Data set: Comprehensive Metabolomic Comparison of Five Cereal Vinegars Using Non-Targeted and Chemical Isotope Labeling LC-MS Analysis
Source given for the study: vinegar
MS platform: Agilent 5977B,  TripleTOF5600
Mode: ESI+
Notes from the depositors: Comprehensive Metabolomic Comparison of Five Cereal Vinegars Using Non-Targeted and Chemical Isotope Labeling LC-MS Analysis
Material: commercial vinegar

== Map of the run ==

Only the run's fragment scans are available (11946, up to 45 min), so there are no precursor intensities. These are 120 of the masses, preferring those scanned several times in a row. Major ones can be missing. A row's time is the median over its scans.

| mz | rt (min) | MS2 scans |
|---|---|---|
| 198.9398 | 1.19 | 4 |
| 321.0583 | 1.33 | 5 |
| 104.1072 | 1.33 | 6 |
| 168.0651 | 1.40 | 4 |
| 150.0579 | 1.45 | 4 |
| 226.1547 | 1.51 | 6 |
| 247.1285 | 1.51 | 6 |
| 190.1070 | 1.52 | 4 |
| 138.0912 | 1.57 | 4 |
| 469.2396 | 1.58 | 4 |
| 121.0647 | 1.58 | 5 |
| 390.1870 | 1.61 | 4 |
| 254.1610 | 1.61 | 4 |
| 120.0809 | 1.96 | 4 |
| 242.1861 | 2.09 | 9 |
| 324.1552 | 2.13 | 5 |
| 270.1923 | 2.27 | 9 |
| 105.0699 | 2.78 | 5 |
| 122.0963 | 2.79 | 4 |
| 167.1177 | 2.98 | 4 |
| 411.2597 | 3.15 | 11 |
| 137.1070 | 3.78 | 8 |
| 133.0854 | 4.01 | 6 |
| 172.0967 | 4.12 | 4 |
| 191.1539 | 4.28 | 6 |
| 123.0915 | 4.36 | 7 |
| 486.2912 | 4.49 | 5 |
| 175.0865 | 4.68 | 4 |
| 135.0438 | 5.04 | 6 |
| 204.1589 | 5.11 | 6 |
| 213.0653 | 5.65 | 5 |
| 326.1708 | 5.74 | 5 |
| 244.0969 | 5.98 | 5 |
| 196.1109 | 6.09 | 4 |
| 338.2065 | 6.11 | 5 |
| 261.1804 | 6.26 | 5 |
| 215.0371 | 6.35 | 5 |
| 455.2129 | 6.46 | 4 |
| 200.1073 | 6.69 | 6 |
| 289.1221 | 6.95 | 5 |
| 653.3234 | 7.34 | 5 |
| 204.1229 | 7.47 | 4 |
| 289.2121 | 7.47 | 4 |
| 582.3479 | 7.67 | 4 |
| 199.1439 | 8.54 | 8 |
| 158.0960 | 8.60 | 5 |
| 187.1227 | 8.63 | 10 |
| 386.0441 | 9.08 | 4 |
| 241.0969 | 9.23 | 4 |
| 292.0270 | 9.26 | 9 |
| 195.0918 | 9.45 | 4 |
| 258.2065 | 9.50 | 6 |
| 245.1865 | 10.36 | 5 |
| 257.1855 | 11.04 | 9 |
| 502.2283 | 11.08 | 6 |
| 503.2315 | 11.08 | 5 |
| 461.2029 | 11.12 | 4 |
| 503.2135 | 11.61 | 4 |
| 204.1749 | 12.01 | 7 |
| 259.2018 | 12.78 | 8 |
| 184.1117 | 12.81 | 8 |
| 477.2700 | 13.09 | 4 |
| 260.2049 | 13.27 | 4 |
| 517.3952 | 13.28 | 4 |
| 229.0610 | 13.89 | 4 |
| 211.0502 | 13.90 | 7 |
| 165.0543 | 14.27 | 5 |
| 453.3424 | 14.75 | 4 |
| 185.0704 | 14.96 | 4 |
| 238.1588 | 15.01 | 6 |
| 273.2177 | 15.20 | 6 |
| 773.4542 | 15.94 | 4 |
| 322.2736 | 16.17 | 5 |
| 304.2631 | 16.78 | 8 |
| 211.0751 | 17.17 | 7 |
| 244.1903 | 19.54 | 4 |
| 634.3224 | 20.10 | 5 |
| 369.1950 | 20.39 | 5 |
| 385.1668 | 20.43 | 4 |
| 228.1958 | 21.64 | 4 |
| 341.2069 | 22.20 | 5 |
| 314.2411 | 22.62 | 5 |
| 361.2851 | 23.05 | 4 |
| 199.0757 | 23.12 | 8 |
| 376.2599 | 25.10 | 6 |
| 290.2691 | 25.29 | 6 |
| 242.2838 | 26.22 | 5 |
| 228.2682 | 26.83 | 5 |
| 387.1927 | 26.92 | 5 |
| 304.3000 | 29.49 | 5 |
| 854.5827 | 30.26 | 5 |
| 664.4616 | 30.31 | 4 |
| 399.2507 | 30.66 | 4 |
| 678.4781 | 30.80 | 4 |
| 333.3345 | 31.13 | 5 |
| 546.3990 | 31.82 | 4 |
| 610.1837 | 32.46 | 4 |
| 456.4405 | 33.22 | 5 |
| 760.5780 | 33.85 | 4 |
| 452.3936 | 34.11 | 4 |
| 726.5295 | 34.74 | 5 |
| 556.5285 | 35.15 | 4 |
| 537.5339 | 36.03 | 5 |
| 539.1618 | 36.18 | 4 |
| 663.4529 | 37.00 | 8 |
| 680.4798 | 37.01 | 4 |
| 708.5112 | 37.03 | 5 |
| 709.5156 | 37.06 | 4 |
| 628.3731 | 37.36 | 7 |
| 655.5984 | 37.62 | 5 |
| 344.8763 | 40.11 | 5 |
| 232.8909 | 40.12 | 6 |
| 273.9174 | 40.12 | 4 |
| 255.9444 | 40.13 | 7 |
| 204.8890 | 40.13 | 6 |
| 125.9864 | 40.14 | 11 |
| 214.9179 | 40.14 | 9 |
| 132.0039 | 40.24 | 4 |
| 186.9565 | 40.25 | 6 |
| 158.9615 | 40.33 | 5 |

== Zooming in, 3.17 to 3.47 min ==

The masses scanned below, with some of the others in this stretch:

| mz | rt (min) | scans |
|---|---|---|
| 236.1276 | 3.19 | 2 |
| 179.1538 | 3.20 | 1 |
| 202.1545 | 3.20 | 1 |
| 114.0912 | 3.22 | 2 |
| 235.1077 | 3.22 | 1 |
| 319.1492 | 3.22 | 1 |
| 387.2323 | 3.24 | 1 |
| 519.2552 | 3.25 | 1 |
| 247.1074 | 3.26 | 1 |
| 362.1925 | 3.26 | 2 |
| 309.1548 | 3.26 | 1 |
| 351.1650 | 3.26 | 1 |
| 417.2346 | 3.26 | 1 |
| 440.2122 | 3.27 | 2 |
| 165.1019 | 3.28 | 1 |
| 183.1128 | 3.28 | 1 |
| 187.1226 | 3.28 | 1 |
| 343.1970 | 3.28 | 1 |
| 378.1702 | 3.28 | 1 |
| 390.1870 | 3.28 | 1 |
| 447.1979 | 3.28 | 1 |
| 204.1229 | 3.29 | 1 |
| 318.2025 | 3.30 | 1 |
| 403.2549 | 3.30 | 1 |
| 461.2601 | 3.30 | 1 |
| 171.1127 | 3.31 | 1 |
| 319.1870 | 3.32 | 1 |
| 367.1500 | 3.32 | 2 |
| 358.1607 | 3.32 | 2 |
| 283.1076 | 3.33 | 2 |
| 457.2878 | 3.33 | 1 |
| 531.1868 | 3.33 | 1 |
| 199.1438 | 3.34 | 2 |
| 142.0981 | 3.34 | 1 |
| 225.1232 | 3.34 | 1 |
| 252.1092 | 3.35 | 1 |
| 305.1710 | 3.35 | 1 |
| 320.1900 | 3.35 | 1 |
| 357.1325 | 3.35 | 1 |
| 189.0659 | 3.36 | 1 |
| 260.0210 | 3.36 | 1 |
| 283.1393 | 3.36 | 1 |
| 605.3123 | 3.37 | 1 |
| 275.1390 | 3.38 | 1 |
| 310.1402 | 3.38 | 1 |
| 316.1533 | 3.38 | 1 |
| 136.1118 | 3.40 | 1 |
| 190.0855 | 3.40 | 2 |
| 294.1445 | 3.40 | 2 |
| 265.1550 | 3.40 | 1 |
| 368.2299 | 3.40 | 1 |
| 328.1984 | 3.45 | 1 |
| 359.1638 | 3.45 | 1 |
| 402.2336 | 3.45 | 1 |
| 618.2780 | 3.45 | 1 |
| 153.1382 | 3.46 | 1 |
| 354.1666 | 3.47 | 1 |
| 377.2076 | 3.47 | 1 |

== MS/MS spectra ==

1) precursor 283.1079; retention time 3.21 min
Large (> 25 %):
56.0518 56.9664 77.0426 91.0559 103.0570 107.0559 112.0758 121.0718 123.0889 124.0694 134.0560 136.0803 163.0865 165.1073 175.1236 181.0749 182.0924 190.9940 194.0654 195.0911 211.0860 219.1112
Tentative composition C16H15N2O3+.

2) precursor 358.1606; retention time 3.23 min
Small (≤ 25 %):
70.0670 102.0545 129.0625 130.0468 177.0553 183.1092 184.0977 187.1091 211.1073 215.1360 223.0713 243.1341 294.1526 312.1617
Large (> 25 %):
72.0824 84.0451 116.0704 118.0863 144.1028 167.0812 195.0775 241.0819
Ion formula C15H24N3O7+; adduct and structure open.
Fragment ions:
- 243.1341: C11H19N2O4+
- 241.0819: C10H13N2O5+
- 223.0713: C10H11N2O4+
- 211.1073: C10H15N2O3+
- 195.0775: C9H11N2O3+
- 187.1091: C8H15N2O3+
- 184.0977: C9H14NO3+
- 177.0553: C10H9O3+
- 167.0812: C8H11N2O2+
- 144.1028: C7H14NO2+
- 118.0863: C5H12NO2+
- 116.0704: C5H10NO2+
- 102.0545: C4H8NO2+
- 84.0451: C4H6NO+

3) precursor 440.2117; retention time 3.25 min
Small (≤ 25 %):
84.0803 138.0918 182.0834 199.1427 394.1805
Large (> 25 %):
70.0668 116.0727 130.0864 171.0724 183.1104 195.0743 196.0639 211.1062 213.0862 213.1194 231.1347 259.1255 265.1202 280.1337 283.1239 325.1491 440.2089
Ion C19H30N5O7+, likely [M+H]+ of C19H29N5O7; structure open. A better scan would help confirm this.
Fragment ions:
- 325.1491: C14H21N4O5+
- 283.1239: C8H19N4O7+
- 265.1202: C13H17N2O4+
- 231.1347: C10H19N2O4+
- 213.1194: C5H17N4O5+
- 196.0639: C12H8N2O+•
- 183.1104: C4H15N4O4+
- 182.0834: C12H10N2+•
- 138.0918: C8H12NO+
- 130.0864: C6H12NO2+
- 84.0803: C5H10N+

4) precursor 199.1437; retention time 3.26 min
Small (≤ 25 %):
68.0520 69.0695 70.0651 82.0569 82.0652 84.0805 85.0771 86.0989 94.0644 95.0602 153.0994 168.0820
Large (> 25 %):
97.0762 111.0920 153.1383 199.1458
Ion formula C10H19N2O2+; adduct and structure open.
Fragment ions:
- 199.1458: C10H19N2O2+ precursor
- 153.1383: C9H17N2+ (CH2O2 lost)
- 111.0920: C6H11N2+ (C4H8O2 lost)
- 97.0762: C5H9N2+
- 85.0771: C4H9N2+
- 84.0805: C5H10N+

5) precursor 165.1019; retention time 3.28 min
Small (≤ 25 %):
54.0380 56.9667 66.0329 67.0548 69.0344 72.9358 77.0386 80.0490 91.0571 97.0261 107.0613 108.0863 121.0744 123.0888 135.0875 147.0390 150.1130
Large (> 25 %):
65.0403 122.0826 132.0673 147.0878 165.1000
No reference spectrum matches. Formula: undetermined. Small ions: 77.0386 C6H5+, 69.0344 C4H5O+, 67.0548 C5H7+.

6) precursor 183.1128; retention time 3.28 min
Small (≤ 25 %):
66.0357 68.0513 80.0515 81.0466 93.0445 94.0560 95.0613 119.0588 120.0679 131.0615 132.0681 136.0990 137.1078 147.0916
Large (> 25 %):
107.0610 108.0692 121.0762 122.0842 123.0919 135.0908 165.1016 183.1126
Ion formula C9H15N2O2+; adduct and structure open. Likely class: Diazines. May be an in-source fragment.
Fragment ions:
- 183.1126: C9H15N2O2+ precursor
- 165.1016: C9H13N2O+ (H2O lost)
- 147.0916: C9H11N2+ (2 H2O lost)
- 137.1078: C8H13N2+ (CH2O2 lost)
- 132.0681: C8H8N2+•
- 131.0615: C8H7N2+
- 123.0919: C7H11N2+ (C2H4O2 lost)
- 122.0842: C7H10N2+•
- 121.0762: C7H9N2+ (C2H6O2 lost)
- 120.0679: C7H8N2+•
- 108.0692: C6H8N2+•
- 107.0610: C6H7N2+ (C3H8O2 lost)
- 95.0613: C5H7N2+ (C4H8O2 lost)
- 93.0445: C5H5N2+ (C4H10O2 lost)

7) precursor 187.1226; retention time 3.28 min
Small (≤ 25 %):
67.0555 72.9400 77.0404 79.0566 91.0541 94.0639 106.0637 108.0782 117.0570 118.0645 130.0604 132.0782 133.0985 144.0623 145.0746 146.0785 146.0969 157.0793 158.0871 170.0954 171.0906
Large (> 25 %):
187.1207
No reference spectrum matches. Formula: undetermined. Small ions: 146.0969 C10H12N+, 91.0541 C7H7+, 67.0555 C5H7+.

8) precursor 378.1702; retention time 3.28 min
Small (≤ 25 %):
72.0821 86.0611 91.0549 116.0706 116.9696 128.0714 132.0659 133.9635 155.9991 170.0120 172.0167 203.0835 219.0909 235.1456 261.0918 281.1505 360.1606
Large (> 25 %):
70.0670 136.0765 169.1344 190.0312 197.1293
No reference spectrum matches. Formula: undetermined. Small ions: 136.0765 C8H10NO+, 132.0659 C5H10NO3+, 128.0714 C6H10NO2+, 116.0706 C5H10NO2+, 91.0549 C7H7+, 86.0611 C4H8NO+, 72.0821 C4H10N+.

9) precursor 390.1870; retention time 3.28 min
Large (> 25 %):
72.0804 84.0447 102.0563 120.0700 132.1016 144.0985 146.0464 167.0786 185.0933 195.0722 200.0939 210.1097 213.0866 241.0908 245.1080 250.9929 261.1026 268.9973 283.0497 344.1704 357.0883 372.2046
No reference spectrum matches. Formula: undetermined. Small ions: 102.0563 C4H8NO2+, 84.0447 C4H6NO+, 72.0804 C4H10N+.

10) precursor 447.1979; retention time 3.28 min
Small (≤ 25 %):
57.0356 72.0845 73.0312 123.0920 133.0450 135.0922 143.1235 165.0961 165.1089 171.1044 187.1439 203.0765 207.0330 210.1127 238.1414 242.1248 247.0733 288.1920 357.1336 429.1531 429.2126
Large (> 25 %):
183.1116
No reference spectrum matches. Formula: undetermined. Neutral losses: C12H20O10 to 123.0920. Small ions: 123.0920 C7H11N2+.

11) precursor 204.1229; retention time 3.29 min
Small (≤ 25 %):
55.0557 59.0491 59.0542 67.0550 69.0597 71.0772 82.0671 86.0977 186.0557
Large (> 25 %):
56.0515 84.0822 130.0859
Ion formula C9H18NO4+; adduct and structure open. A better scan would help confirm this.

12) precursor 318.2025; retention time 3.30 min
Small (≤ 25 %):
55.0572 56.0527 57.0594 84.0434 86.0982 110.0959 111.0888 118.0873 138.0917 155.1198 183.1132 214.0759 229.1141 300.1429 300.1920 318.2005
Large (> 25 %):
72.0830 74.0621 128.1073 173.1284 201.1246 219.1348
Ion C14H28N3O5+, likely [M+H]+ of C14H27N3O5; structure open.
Fragment ions:
- 318.2005: C14H28N3O5+ precursor
- 300.1920: C14H26N3O4+ (H2O lost)
- 219.1348: C9H19N2O4+ (C5H9NO lost)
- 201.1246: C9H17N2O3+
- 183.1132: C9H15N2O2+
- 173.1284: C8H17N2O2+
- 138.0917: C8H12NO+
- 128.1073: C7H14NO+
- 118.0873: C5H12NO2+
Possible structures for C14H27N3O5 [M+H]+ (probability):
- Val-Thr-Val, CC(C)C(N)C(=O)NC(C(=O)NC(C(=O)O)C(C)C)C(C)O, p=49%
- not listed, p=51%

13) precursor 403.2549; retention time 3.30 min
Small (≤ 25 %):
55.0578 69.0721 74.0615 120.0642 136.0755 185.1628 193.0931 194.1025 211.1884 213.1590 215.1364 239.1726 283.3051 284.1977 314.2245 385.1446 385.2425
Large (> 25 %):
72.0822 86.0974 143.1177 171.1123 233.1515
Ion C18H35N4O6+, likely [M+H]+ of C18H34N4O6; structure open. Likely class: Polypeptides.
Fragment ions:
- 284.1977: C14H26N3O3+
- 239.1726: C8H23N4O4+
- 233.1515: C10H21N2O4+
- 194.1025: C7H16NO5+
- 171.1123: C8H15N2O2+
- 143.1177: C7H15N2O+
- 136.0755: C8H10NO+
- 86.0974: C5H12N+

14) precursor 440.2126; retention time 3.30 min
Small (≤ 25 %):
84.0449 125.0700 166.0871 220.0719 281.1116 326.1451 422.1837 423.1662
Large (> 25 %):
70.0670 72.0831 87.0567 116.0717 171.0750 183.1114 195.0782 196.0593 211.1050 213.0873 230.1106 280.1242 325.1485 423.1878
Ion C19H30N5O7+, likely [M+H]+ of C19H29N5O7; structure open. Likely class: Polypeptides.
Fragment ions:
- 423.1878: C19H27N4O7+ (NH3 lost)
- 422.1837: C19H26N4O7+•
- 326.1451: C13H20N5O5+
- 281.1116: C8H17N4O7+
- 280.1242: C8H18N5O6+
- 220.0719: C10H10N3O3+
- 213.0873: C9H13N2O4+
- 211.1050: C5H15N4O5+
- 195.0782: C9H11N2O3+
- 183.1114: C7H13N5O+•
- 171.0750: C5H9N5O2+•
- 166.0871: C9H12NO2+
- 116.0717: C5H10NO2+
- 84.0449: C4H6NO+
Possible structures for C19H29N5O7 [M+H]+ (probability):
- CC(C)C(NC(=O)C1CCC(=O)N1)C(=O)NC(CC(N)=O)C(=O)N1CCCC1C(=O)O (in silico), p=10%
- not listed, p=90%

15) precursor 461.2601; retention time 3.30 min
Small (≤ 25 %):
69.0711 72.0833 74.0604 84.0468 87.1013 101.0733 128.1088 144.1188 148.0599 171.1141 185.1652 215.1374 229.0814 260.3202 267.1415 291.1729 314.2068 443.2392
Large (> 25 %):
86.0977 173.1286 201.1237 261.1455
Ion C20H37N4O8+, likely [M+H]+ of C20H36N4O8; structure open.
Fragment ions:
- 314.2068: C15H28N3O4+
- 261.1455: C11H21N2O5+
- 229.0814: C9H13N2O5+
- 201.1237: C9H17N2O3+
- 173.1286: C8H17N2O2+
- 148.0599: C5H10NO4+
- 86.0977: C5H12N+

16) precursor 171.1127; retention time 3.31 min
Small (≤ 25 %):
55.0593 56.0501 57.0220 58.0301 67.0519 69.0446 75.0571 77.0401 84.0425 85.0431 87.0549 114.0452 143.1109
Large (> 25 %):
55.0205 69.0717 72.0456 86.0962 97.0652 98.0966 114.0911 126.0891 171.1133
Ion C8H15N2O2+, likely [M+H]+ of C8H14N2O2; structure open.
Fragment ions:
- 171.1133: C8H15N2O2+ precursor
- 114.0911: C6H12NO+ (C2H3NO lost)
- 98.0966: C6H12N+ (C2H3NO2 lost)
- 97.0652: C6H9O+ (C2H6N2O lost)
- 87.0549: C3H7N2O+ (C5H8O lost)
- 86.0962: C5H12N+ (C3H3NO2 lost)
- 72.0456: C3H6NO+ (C5H9NO lost)
- 69.0446: C3H5N2+
- 56.0501: C3H6N+

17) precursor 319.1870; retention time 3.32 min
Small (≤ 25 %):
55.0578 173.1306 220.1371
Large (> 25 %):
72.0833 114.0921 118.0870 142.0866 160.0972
Ion formula C14H27N2O6+; adduct and structure open.
Fragment ions:
- 160.0972: C7H14NO3+
- 142.0866: C7H12NO2+
- 118.0870: C5H12NO2+
- 114.0921: C6H12NO+

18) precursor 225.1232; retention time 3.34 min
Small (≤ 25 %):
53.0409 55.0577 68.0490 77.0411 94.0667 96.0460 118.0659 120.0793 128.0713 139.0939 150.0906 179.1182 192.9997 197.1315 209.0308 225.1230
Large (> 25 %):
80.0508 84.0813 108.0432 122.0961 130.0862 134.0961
Ion C11H17N2O3+, likely [M+H]+ of C11H16N2O3; structure open.
Fragment ions:
- 225.1230: C11H17N2O3+ precursor
- 179.1182: C10H15N2O+ (CH2O2 lost)
- 150.0906: C9H12NO+ (C2H5NO2 lost)
- 134.0961: C9H12N+ (C2H5NO3 lost)
- 130.0862: C6H12NO2+ (C5H5NO lost)
- 128.0713: C6H10NO2+ (C5H7NO lost)
- 122.0961: C8H12N+
- 118.0659: C8H8N+
- 84.0813: C5H10N+
- 80.0508: C5H6N+
- 68.0490: C4H6N+

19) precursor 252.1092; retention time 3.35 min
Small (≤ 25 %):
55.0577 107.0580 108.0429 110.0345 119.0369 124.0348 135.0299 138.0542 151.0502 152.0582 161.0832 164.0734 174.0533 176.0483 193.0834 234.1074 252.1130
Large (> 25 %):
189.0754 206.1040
Ion C10H14N5O3+, likely [M+H]+ of C10H13N5O3; structure open. Likely class: Carboxylic acids and derivatives.
Fragment ions:
- 206.1040: C9H12N5O+ (CH2O2 lost)
- 152.0582: C7H8N2O2+•
- 135.0299: C5H3N4O+

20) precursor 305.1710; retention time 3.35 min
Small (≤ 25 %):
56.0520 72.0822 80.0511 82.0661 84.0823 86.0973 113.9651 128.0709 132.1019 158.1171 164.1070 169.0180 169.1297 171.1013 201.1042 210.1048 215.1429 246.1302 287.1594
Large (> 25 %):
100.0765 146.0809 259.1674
Ion C13H25N2O6+, likely [M+H]+ of C13H24N2O6; structure open. Likely class: Carboxylic acids and derivatives.
Fragment ions:
- 287.1594: C13H23N2O5+ (H2O lost)
- 259.1674: C12H23N2O4+ (CH2O2 lost)
- 164.1070: C10H14NO+
- 158.1171: C8H16NO2+
- 146.0809: C6H12NO3+
- 132.1019: C6H14NO2+
- 128.0709: C6H10NO2+
- 100.0765: C5H10NO+
- 86.0973: C5H12N+
- 82.0661: C5H8N+
Possible structures for C13H24N2O6 [M+H]+ (probability):
- CCC(C)C(NC(=O)C(NC(C)C(=O)O)C(C)O)C(=O)O (in silico), p=5%
- CCC(C)C(NC(=O)C(C)NC(C(=O)O)C(C)O)C(=O)O (in silico), p=5%
- not listed, p=90%

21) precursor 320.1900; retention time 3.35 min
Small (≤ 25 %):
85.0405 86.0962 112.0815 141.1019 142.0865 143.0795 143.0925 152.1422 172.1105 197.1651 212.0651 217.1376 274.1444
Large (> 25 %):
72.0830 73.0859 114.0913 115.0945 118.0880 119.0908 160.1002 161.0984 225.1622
Tentative composition C14H27N2O6+. What was isolated is the M+1 isotope of that ion.

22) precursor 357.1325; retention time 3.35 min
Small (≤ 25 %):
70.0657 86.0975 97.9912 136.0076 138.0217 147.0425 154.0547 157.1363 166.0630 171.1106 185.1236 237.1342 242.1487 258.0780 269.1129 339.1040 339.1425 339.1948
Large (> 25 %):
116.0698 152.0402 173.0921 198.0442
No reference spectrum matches. Formula: undetermined. Neutral losses: C8H13NO5 to 154.0547. Small ions: 173.0921 C7H13N2O3+, 116.0698 C5H10NO2+, 86.0975 C5H12N+, 70.0657 C4H8N+.

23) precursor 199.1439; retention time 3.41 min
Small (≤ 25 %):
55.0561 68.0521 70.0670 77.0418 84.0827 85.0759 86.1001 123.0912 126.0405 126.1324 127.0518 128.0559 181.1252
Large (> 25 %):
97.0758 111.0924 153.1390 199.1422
Ion C10H19N2O2+, likely [M+H]+ of C10H18N2O2; structure open. Likely class: Carboxylic acids and derivatives.
Fragment ions:
- 153.1390: C9H17N2+ (CH2O2 lost)
- 123.0912: C7H11N2+ (C3H8O2 lost)
- 111.0924: C6H11N2+ (C4H8O2 lost)
- 97.0758: C5H9N2+
- 85.0759: C4H9N2+
Possible structures for C10H18N2O2 [M+H]+ (probability):
- 2-(3-cyanopropylamino)-4-methylpentanoic acid, CC(C)CC(NCCCC#N)C(=O)O, p=42%
- 2-(3,4-dihydro-2H-pyrrol-5-ylamino)-4-methylpentanoic acid, CC(C)CC(NC1=NCCC1)C(=O)O, p=23%
- not listed, p=35%

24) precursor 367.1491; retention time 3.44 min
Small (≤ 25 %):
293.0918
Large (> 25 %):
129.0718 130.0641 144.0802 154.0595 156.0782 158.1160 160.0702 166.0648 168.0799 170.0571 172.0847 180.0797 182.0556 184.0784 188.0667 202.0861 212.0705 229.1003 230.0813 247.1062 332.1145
Ion formula C17H23N2O7+; adduct and structure open.
Fragment ions:
- 332.1145: C17H18NO6+ (H2O + NH3 lost)
- 230.0813: C13H12NO3+
- 202.0861: C12H12NO2+
- 180.0797: C10H12O3+•
- 170.0571: C8H10O4+•
- 166.0648: C12H8N+
- 144.0802: C10H10N+

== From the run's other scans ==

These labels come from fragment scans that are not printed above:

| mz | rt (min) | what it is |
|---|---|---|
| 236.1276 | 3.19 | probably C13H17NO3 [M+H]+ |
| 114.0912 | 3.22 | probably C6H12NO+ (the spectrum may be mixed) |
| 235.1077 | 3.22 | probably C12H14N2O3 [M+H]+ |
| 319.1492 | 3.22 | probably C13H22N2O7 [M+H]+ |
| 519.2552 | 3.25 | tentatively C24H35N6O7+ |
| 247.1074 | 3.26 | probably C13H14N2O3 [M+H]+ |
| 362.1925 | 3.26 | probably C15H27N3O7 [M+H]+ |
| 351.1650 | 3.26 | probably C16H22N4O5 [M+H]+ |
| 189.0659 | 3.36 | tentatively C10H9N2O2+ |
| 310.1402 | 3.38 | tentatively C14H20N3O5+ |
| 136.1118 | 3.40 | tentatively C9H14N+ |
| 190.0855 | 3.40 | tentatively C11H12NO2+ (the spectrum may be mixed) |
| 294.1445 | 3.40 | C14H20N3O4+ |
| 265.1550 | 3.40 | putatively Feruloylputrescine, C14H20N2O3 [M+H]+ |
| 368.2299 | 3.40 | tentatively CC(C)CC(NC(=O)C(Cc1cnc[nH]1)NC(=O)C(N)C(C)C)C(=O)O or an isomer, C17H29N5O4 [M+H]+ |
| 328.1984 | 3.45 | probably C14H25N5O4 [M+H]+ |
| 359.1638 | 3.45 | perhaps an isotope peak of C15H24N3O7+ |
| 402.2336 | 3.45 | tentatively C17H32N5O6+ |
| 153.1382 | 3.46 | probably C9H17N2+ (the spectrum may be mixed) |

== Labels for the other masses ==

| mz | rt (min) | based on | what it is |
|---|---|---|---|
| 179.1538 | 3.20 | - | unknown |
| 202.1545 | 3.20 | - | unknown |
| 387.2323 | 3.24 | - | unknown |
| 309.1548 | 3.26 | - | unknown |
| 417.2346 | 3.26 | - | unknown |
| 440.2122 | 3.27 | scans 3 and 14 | probably C19H29N5O7 [M+H]+ |
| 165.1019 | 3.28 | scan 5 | unknown |
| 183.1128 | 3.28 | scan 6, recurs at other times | C9H15N2O2+ (perhaps background, or a peak's tail) |
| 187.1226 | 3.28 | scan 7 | unknown |
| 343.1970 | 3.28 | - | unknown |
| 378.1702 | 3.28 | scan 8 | unknown |
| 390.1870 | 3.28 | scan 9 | unknown |
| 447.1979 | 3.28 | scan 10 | unknown |
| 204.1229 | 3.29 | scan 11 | probably C9H18NO4+ |
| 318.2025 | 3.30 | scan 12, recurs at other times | probably C14H27N3O5 [M+H]+ (perhaps background, or a peak's tail) |
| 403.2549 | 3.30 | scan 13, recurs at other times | probably C18H34N4O6 [M+H]+ (perhaps background, or a peak's tail) |
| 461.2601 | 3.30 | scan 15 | probably C20H36N4O8 [M+H]+ |
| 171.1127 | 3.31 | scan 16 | probably C8H14N2O2 [M+H]+ |
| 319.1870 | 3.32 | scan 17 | C14H27N2O6+ |
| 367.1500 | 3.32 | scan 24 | C17H23N2O7+ |
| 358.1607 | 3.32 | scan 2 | C15H24N3O7+ |
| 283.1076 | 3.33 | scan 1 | tentatively C16H15N2O3+ |
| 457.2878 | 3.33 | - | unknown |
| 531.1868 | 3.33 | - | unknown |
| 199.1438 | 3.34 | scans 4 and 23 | probably C10H18N2O2 [M+H]+ |
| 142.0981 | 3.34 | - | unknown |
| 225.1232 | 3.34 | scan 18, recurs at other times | probably C11H16N2O3 [M+H]+ (perhaps background, or a peak's tail) |
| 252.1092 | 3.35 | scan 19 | probably C10H13N5O3 [M+H]+ |
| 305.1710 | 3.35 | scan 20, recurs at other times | probably C13H24N2O6 [M+H]+ (perhaps background, or a peak's tail) |
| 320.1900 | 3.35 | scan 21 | perhaps an isotope peak of C14H27N2O6+ |
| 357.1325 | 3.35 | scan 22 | unknown |
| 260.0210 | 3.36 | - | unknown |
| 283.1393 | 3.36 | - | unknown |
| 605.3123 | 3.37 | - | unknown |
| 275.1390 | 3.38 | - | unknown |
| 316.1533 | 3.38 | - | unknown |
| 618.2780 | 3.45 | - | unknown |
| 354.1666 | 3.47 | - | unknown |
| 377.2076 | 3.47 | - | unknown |